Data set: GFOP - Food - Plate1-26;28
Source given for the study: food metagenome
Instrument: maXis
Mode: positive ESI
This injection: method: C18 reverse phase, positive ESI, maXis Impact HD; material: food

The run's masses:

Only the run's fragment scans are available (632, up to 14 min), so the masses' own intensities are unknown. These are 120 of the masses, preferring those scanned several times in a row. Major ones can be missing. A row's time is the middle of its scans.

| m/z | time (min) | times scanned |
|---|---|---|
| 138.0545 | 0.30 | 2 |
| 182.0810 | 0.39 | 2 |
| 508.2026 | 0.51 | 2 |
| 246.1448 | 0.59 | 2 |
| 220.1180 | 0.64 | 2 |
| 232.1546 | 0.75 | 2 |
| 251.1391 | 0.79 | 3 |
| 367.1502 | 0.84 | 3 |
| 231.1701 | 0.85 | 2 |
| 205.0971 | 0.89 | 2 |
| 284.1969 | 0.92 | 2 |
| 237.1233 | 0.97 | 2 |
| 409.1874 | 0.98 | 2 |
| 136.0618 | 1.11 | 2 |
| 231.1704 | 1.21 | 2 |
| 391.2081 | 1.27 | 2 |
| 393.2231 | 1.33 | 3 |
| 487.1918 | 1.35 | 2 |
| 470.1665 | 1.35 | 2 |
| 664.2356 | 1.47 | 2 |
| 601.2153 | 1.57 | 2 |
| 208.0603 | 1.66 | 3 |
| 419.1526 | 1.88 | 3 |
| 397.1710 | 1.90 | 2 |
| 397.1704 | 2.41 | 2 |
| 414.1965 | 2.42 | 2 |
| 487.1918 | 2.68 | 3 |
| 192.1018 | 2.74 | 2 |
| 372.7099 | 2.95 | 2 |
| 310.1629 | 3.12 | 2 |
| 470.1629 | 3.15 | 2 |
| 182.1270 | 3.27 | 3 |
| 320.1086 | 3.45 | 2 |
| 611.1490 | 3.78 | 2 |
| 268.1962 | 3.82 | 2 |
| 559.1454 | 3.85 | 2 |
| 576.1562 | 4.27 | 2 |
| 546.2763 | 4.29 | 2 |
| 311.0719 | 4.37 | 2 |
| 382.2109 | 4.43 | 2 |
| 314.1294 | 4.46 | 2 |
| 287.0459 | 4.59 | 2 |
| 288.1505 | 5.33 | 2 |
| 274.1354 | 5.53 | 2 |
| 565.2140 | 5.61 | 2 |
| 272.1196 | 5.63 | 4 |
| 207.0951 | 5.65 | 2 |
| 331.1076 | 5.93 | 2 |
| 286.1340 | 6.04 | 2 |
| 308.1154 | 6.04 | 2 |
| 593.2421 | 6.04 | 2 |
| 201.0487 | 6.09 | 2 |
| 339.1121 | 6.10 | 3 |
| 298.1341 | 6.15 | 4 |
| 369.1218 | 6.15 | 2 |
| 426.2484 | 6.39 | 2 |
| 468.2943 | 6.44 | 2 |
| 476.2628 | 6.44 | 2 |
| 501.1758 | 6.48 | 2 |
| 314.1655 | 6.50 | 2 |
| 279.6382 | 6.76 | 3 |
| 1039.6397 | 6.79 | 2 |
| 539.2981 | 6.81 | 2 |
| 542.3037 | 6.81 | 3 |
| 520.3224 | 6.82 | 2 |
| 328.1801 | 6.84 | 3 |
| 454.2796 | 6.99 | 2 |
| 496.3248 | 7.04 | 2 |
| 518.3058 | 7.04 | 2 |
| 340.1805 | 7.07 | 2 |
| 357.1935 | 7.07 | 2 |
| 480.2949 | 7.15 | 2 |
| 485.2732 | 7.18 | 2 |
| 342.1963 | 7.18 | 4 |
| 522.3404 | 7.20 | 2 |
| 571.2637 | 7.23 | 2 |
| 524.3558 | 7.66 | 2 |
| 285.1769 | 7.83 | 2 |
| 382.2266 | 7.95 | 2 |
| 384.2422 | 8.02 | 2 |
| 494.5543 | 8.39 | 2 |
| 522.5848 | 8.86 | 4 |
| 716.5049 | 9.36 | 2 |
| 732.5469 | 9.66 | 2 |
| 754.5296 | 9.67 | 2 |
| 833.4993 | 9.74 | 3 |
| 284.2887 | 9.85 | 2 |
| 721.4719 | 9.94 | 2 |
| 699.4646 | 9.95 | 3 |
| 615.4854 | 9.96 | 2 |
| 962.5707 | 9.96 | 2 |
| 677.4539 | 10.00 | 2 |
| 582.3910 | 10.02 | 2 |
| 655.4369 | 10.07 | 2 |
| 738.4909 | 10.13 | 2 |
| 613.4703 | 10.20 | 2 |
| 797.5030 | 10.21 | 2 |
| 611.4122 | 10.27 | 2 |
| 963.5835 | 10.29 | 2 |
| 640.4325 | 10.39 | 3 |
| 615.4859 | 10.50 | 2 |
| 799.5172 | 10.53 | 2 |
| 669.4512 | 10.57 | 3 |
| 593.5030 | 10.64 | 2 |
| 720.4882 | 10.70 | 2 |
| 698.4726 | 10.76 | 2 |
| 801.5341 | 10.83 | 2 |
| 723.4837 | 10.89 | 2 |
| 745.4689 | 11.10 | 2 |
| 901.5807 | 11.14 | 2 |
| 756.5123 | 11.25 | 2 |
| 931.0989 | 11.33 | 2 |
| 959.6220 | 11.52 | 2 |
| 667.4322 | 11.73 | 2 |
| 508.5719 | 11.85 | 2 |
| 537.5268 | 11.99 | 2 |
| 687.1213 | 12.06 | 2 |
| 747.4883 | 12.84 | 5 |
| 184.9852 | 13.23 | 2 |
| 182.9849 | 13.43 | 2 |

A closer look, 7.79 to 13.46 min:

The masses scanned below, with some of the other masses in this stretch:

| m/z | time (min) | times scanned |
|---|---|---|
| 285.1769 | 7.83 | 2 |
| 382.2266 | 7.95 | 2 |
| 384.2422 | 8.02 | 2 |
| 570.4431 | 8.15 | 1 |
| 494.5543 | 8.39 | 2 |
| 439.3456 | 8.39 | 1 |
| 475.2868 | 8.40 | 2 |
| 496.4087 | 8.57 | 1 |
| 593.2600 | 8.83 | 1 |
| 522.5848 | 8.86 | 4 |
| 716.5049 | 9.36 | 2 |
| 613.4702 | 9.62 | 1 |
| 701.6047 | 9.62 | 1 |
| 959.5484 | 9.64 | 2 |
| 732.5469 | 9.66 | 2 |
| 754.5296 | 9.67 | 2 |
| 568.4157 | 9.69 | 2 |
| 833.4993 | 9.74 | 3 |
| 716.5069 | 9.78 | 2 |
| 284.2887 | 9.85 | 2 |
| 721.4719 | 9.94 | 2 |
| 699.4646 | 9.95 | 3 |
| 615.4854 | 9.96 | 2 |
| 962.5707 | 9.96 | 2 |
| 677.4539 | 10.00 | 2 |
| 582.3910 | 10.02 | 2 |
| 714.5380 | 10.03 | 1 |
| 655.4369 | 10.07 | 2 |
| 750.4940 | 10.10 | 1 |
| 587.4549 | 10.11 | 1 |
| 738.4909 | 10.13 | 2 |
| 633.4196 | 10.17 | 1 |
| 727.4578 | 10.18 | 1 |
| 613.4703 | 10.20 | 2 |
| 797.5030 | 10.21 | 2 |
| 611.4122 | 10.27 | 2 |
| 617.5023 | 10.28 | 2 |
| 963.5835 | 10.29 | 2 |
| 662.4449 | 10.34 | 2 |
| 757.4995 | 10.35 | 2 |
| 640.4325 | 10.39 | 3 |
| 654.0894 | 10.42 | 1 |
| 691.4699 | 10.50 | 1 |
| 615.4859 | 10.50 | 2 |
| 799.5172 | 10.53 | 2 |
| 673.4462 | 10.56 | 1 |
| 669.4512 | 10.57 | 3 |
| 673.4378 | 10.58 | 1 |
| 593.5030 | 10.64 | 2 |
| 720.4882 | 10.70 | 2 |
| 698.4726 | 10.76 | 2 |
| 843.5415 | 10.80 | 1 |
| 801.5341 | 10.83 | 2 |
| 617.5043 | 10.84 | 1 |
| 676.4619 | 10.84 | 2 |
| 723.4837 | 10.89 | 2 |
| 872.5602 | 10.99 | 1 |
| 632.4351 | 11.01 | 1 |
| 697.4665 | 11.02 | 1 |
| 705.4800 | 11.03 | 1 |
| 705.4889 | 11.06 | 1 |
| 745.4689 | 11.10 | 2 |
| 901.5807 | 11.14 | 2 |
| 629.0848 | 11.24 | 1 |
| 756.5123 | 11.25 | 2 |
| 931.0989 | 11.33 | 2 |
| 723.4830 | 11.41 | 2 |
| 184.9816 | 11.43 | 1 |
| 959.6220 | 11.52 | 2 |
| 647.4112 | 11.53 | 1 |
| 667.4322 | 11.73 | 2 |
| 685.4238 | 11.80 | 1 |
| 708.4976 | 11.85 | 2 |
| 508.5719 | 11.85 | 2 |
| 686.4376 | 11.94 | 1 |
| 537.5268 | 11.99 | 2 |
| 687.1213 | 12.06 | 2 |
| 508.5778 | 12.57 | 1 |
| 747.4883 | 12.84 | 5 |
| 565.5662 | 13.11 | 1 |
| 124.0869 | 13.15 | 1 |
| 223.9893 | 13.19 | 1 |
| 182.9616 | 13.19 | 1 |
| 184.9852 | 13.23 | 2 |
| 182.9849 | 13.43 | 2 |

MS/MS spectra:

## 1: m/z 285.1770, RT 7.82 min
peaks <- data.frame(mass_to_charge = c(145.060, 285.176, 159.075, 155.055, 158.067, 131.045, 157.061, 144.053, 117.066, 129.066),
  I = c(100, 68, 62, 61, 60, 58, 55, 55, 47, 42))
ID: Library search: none. No formula scored well.

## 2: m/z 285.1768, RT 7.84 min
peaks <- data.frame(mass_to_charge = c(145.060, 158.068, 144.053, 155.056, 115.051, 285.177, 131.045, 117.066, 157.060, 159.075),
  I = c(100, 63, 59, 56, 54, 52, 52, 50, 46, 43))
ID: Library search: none. No formula scored well.

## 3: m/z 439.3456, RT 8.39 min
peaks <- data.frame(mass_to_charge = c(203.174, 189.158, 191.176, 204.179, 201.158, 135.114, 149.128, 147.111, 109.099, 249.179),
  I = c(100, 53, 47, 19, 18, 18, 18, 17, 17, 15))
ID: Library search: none. No formula scored well. Low-mass fragments fit 149.128 C6H17N2O2+.

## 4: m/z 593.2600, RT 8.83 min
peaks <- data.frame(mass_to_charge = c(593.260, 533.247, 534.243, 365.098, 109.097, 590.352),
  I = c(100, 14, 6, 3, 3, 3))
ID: Best formula C34H35F3N2O4 as [M+H]+; not identified further.
Peak formulas, by exact mass:
533.247: C33H35F2O4+
534.243: C32H34F2NO4+
593.260: precursor

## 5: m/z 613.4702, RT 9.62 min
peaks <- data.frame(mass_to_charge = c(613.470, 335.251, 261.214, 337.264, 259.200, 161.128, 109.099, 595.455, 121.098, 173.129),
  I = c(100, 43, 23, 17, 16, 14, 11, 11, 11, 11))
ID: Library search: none. No formula scored well.

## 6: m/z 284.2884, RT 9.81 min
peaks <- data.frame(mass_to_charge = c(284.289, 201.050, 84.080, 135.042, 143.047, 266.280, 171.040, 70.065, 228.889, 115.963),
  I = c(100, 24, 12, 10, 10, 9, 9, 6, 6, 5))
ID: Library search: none. No formula scored well. Low-mass fragments fit 84.080 C5H10N+, 70.065 C4H8N+. Possible markers: 84.080 (lysine or pipecolate immonium), 70.065 (proline immonium).

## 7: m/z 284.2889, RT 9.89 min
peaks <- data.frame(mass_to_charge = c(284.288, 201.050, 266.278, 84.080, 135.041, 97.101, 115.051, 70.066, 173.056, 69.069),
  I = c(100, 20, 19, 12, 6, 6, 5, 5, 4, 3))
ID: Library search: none. No formula scored well. Losses from the precursor: H2O to 266.278. Low-mass fragments fit 84.080 C5H10N+, 70.066 C4H8N+, 69.069 C5H9+. Possible markers: 84.080 (lysine or pipecolate immonium), 70.066 (proline immonium).

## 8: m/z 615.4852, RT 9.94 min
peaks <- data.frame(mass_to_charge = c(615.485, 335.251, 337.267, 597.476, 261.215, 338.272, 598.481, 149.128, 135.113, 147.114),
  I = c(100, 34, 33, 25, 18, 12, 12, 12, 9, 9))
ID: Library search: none. No formula scored well. Losses from the precursor: H2O to 597.476. Low-mass fragments fit 149.128 C6H17N2O2+, 135.113 C5H15N2O2+.

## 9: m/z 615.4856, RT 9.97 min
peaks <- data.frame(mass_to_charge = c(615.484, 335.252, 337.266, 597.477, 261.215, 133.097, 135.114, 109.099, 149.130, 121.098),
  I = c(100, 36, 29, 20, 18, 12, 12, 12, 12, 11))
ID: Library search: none. No formula scored well. Losses from the precursor: H2O to 597.477.

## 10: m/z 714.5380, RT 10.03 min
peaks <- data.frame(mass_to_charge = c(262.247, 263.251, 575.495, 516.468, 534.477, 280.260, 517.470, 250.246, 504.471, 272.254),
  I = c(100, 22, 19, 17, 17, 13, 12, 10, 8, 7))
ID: Ion formula probably C36H76NO12+. This spectrum alone may not be enough to confirm it. Much of the strong signal is not assigned to this ion.

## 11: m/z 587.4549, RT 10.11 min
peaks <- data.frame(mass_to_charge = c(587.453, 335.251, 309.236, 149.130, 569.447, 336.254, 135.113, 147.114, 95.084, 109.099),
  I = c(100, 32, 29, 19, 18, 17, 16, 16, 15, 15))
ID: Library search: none. No formula scored well.

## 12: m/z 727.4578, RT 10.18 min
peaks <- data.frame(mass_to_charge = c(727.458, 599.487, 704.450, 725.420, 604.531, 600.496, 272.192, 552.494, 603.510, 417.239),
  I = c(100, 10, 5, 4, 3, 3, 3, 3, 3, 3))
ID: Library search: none. No formula scored well.

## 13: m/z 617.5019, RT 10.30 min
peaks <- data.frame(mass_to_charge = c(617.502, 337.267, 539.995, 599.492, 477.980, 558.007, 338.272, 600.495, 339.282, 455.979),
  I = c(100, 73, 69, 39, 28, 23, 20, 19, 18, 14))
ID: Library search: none. No formula scored well. Losses from the precursor: H2O to 599.492.

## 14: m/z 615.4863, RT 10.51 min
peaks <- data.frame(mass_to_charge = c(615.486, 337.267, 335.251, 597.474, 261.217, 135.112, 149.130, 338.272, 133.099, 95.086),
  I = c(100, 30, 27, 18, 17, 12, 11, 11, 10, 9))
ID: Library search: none. No formula scored well. Losses from the precursor: H2O to 597.474. Low-mass fragments fit 135.112 C5H15N2O2+, 95.086 C7H11+.

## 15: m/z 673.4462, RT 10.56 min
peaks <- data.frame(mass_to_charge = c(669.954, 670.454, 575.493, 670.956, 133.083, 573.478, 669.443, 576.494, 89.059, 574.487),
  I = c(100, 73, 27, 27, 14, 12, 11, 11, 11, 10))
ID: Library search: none. No formula scored well. Low-mass fragments fit 89.059 C4H9O2+.

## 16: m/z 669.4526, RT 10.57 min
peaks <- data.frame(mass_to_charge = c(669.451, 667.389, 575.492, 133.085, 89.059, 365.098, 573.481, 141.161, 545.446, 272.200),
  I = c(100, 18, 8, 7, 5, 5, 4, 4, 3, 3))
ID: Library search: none. No formula scored well. Low-mass fragments fit 89.059 C4H9O2+. Possible markers: 89.059 (polyethylene glycol unit).

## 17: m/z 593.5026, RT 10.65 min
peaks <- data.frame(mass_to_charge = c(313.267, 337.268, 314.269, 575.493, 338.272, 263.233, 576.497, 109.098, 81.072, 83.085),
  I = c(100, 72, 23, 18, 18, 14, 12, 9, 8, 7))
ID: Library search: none. No formula scored well. Losses from the precursor: H2O to 575.493. Low-mass fragments fit 83.085 C6H11+.

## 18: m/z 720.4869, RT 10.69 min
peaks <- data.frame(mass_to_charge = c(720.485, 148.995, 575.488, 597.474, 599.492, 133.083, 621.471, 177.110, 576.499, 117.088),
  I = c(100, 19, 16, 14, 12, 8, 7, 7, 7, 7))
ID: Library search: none. No formula scored well.

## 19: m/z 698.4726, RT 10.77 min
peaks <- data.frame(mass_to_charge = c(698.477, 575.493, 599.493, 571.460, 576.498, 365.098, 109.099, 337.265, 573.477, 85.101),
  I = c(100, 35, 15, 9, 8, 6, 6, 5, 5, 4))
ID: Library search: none. No formula scored well. Low-mass fragments fit 85.101 C6H13+.

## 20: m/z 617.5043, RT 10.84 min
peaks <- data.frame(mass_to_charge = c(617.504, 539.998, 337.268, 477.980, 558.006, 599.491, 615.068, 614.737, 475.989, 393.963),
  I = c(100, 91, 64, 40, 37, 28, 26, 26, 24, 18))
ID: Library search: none. No formula scored well. Losses from the precursor: H2O to 599.491.

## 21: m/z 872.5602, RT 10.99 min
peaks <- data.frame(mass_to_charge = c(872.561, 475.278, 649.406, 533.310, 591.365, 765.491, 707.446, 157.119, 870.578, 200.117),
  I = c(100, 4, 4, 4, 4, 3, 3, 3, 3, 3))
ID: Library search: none. No formula scored well.

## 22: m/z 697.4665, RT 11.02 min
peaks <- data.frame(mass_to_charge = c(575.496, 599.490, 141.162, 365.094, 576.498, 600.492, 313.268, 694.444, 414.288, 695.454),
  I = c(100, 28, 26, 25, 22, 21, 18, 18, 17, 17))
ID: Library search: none. No formula scored well. Losses from the precursor: H3PO4 to 599.490.

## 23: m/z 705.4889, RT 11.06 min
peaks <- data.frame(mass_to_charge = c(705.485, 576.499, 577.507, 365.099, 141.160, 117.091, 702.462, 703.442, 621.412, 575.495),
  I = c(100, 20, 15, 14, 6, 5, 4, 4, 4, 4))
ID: Ion formula probably C41H70O7P+. Another ion of the same compound would help confirm this.

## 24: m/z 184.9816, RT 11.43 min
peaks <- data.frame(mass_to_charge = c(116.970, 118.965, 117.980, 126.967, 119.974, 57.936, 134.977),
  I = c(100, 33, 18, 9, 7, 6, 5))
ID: Likely inorganic or metal-containing ion. Confidence 0.80.

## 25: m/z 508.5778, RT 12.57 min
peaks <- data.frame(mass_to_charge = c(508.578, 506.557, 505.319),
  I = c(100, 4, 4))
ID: Ion formula probably C35H74N+. This scan alone may not settle the call.

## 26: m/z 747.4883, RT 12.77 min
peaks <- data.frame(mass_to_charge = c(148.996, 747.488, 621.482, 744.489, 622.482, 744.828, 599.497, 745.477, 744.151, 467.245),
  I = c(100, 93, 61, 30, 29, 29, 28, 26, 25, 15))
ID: The ion is C41H73NaO8P+.

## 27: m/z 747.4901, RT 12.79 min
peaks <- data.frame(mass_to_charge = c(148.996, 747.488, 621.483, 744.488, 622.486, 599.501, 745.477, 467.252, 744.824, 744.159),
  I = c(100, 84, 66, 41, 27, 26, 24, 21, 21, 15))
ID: [M+Na]+ of C41H73O8P; a weak lead is CCCCCC=CCC=CCCCCCCCC(=O)OCC(COP(=O)(O)OCC)OC(=O)CCCCCCCC=CCC=CCCCCC or something close to it. Confidence 0.50.
Peak formulas, by exact mass:
148.996: C2H7NaO4P+
467.252: C23H41NaO6P+
747.488: precursor

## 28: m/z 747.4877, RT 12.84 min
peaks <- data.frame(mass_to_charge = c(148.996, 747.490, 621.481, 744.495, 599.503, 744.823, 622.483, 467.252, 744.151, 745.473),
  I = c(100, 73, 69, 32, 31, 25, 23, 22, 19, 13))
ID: [M+Na]+ of C41H73O8P; a weak lead is CCCCCC=CCC=CCCCCCCCC(=O)OCC(COP(=O)(O)OCC)OC(=O)CCCCCCCC=CCC=CCCCCC or something close to it. Confidence 0.51. Class: Glycerophospholipids.
Peak formulas, by exact mass:
148.996: C2H7NaO4P+
747.490: precursor

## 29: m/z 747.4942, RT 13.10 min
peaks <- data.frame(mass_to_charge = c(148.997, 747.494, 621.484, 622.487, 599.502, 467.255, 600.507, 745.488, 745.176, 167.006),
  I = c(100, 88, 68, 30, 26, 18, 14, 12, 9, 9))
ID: [M+Na]+ of C41H73O8P; a weak lead is CCCCCC=CCC=CCCCCCCCC(=O)OCC(COP(=O)(O)OCC)OC(=O)CCCCCCCC=CCC=CCCCCC or something close to it. Confidence 0.52.
Peak formulas, by exact mass:
148.997: C2H7NaO4P+
747.494: precursor

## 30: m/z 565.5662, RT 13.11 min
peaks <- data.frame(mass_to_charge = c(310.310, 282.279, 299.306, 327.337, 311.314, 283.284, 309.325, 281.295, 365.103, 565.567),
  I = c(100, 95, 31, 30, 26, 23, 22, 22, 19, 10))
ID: Likely N-[2-(hexadecanoylamino)ethyl]octadecanamide, CCCCCCCCCCCCCCCCCC(=O)NCCNC(=O)CCCCCCCCCCCCCCC or a close isomer (C36H72N2O2, [M+H]+). Confidence 0.73. Class: Fatty Acyls.
Peak formulas, by exact mass:
281.295: C18H37N2+
282.279: C18H36NO+
299.306: C18H39N2O+
309.325: C20H41N2+
310.310: C20H40NO+
327.337: C20H43N2O+
565.567: precursor

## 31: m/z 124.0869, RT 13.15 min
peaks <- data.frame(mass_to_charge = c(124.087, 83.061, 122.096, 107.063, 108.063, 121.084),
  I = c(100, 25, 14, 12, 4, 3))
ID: The ion is C6H10N3+. This scan alone may not settle the call.

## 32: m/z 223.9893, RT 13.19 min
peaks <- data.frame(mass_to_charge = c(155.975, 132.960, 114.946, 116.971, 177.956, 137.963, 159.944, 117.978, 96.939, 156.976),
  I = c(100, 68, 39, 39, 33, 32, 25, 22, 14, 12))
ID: Likely inorganic or metal-containing ion. Confidence 0.80.

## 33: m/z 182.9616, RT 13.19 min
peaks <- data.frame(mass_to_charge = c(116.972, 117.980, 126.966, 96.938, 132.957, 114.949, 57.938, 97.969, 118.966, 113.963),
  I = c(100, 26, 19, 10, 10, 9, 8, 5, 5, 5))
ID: Likely inorganic or metal-containing ion. Confidence 0.80.

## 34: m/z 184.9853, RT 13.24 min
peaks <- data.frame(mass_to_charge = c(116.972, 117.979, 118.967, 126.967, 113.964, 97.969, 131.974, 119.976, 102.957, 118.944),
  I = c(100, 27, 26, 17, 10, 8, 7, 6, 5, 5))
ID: Likely inorganic or metal-containing ion. Confidence 0.80.

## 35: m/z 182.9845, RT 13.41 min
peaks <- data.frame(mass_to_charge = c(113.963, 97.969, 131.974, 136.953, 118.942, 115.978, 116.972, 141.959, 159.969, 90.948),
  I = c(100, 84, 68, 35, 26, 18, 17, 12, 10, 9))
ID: Likely inorganic or metal-containing ion. Confidence 0.80.

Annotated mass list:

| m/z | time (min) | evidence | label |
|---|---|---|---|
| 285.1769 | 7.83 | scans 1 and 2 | not assigned |
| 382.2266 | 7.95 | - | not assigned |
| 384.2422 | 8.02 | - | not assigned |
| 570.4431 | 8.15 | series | likely an ethoxylated polymer, in a series 44.026 Da apart in neutral mass |
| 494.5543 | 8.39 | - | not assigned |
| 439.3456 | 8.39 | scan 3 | not assigned |
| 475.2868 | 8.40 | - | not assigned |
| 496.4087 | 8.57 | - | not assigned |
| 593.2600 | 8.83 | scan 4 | probably C34H35F3N2O4 [M+H]+ |
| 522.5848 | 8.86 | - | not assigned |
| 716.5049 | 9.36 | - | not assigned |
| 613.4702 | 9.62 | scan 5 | not assigned |
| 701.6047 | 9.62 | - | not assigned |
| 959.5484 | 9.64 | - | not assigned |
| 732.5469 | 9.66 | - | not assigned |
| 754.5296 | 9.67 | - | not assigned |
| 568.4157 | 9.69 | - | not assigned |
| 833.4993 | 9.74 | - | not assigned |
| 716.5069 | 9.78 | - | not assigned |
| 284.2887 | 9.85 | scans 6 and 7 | not assigned |
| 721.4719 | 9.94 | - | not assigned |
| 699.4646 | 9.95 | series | likely an ethoxylated polymer, in a series 44.026 Da apart in neutral mass |
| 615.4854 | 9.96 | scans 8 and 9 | not assigned |
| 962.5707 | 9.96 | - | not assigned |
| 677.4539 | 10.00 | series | likely an ethoxylated polymer, in a series 44.026 Da apart in neutral mass |
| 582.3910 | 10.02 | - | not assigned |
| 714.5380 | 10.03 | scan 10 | tentatively C36H76NO12+ (the spectrum may be mixed) |
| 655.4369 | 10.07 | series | likely an ethoxylated polymer, in a series 44.026 Da apart in neutral mass |
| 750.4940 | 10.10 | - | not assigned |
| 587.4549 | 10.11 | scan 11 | not assigned |
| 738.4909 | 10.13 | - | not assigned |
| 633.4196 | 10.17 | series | likely an ethoxylated polymer, in a series 44.026 Da apart in neutral mass |
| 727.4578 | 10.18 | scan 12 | not assigned |
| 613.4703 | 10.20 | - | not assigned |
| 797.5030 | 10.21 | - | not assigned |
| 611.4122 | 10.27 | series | likely an ethoxylated polymer, in a series 44.026 Da apart in neutral mass |
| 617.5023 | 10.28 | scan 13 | not assigned |
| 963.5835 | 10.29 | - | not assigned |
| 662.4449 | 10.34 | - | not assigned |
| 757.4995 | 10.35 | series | likely an ethoxylated polymer, in a series 44.026 Da apart in neutral mass |
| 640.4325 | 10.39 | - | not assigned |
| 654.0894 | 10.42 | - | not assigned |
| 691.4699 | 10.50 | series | likely an ethoxylated polymer, in a series 44.026 Da apart in neutral mass |
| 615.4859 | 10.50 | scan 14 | not assigned |
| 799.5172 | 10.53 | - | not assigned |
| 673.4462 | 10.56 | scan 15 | not assigned |
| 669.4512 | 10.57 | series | likely an ethoxylated polymer, in a series 44.026 Da apart in neutral mass |
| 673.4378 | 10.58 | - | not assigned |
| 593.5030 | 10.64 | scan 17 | not assigned |
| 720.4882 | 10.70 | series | likely an ethoxylated polymer, in a series 44.026 Da apart in neutral mass |
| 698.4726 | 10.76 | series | likely an ethoxylated polymer, in a series 44.026 Da apart in neutral mass |
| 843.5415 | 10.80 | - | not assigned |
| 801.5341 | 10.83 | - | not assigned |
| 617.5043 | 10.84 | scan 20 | not assigned |
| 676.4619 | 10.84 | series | likely an ethoxylated polymer, in a series 44.026 Da apart in neutral mass |
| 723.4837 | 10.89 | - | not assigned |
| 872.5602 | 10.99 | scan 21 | not assigned |
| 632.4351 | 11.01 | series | likely an ethoxylated polymer, in a series 44.026 Da apart in neutral mass |
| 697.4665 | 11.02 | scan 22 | not assigned |
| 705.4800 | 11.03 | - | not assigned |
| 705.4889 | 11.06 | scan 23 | tentatively C41H70O7P+ |
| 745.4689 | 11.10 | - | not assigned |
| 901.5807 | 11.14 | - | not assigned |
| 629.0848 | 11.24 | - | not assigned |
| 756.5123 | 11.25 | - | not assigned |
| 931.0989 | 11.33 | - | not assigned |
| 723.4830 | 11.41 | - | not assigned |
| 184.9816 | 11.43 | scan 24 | probably an inorganic or metal-containing ion |
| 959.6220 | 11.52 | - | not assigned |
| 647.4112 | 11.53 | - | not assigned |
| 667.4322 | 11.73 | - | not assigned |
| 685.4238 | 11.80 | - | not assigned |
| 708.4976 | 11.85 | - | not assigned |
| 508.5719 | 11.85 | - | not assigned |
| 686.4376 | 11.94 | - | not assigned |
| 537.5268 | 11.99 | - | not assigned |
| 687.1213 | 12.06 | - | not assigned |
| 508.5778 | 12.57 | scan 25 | tentatively C35H74N+ |
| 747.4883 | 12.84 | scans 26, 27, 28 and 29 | tentatively CCCCCC=CCC=CCCCCCCCC(=O)OCC(COP(=O)(O)OCC)OC(=O)CCCCCCCC=CCC=CCCCCC or an isomer, C41H73O8P [M+Na]+ |
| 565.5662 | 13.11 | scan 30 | likely N-[2-(hexadecanoylamino)ethyl]octadecanamide or an isomer, C36H72N2O2 [M+H]+, usually a lab contaminant |
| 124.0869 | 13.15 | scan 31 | probably C6H10N3+ |
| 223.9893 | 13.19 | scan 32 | probably an inorganic or metal-containing ion |
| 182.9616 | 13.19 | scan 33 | probably an inorganic or metal-containing ion |
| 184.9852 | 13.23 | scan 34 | probably an inorganic or metal-containing ion |
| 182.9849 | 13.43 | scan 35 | probably an inorganic or metal-containing ion |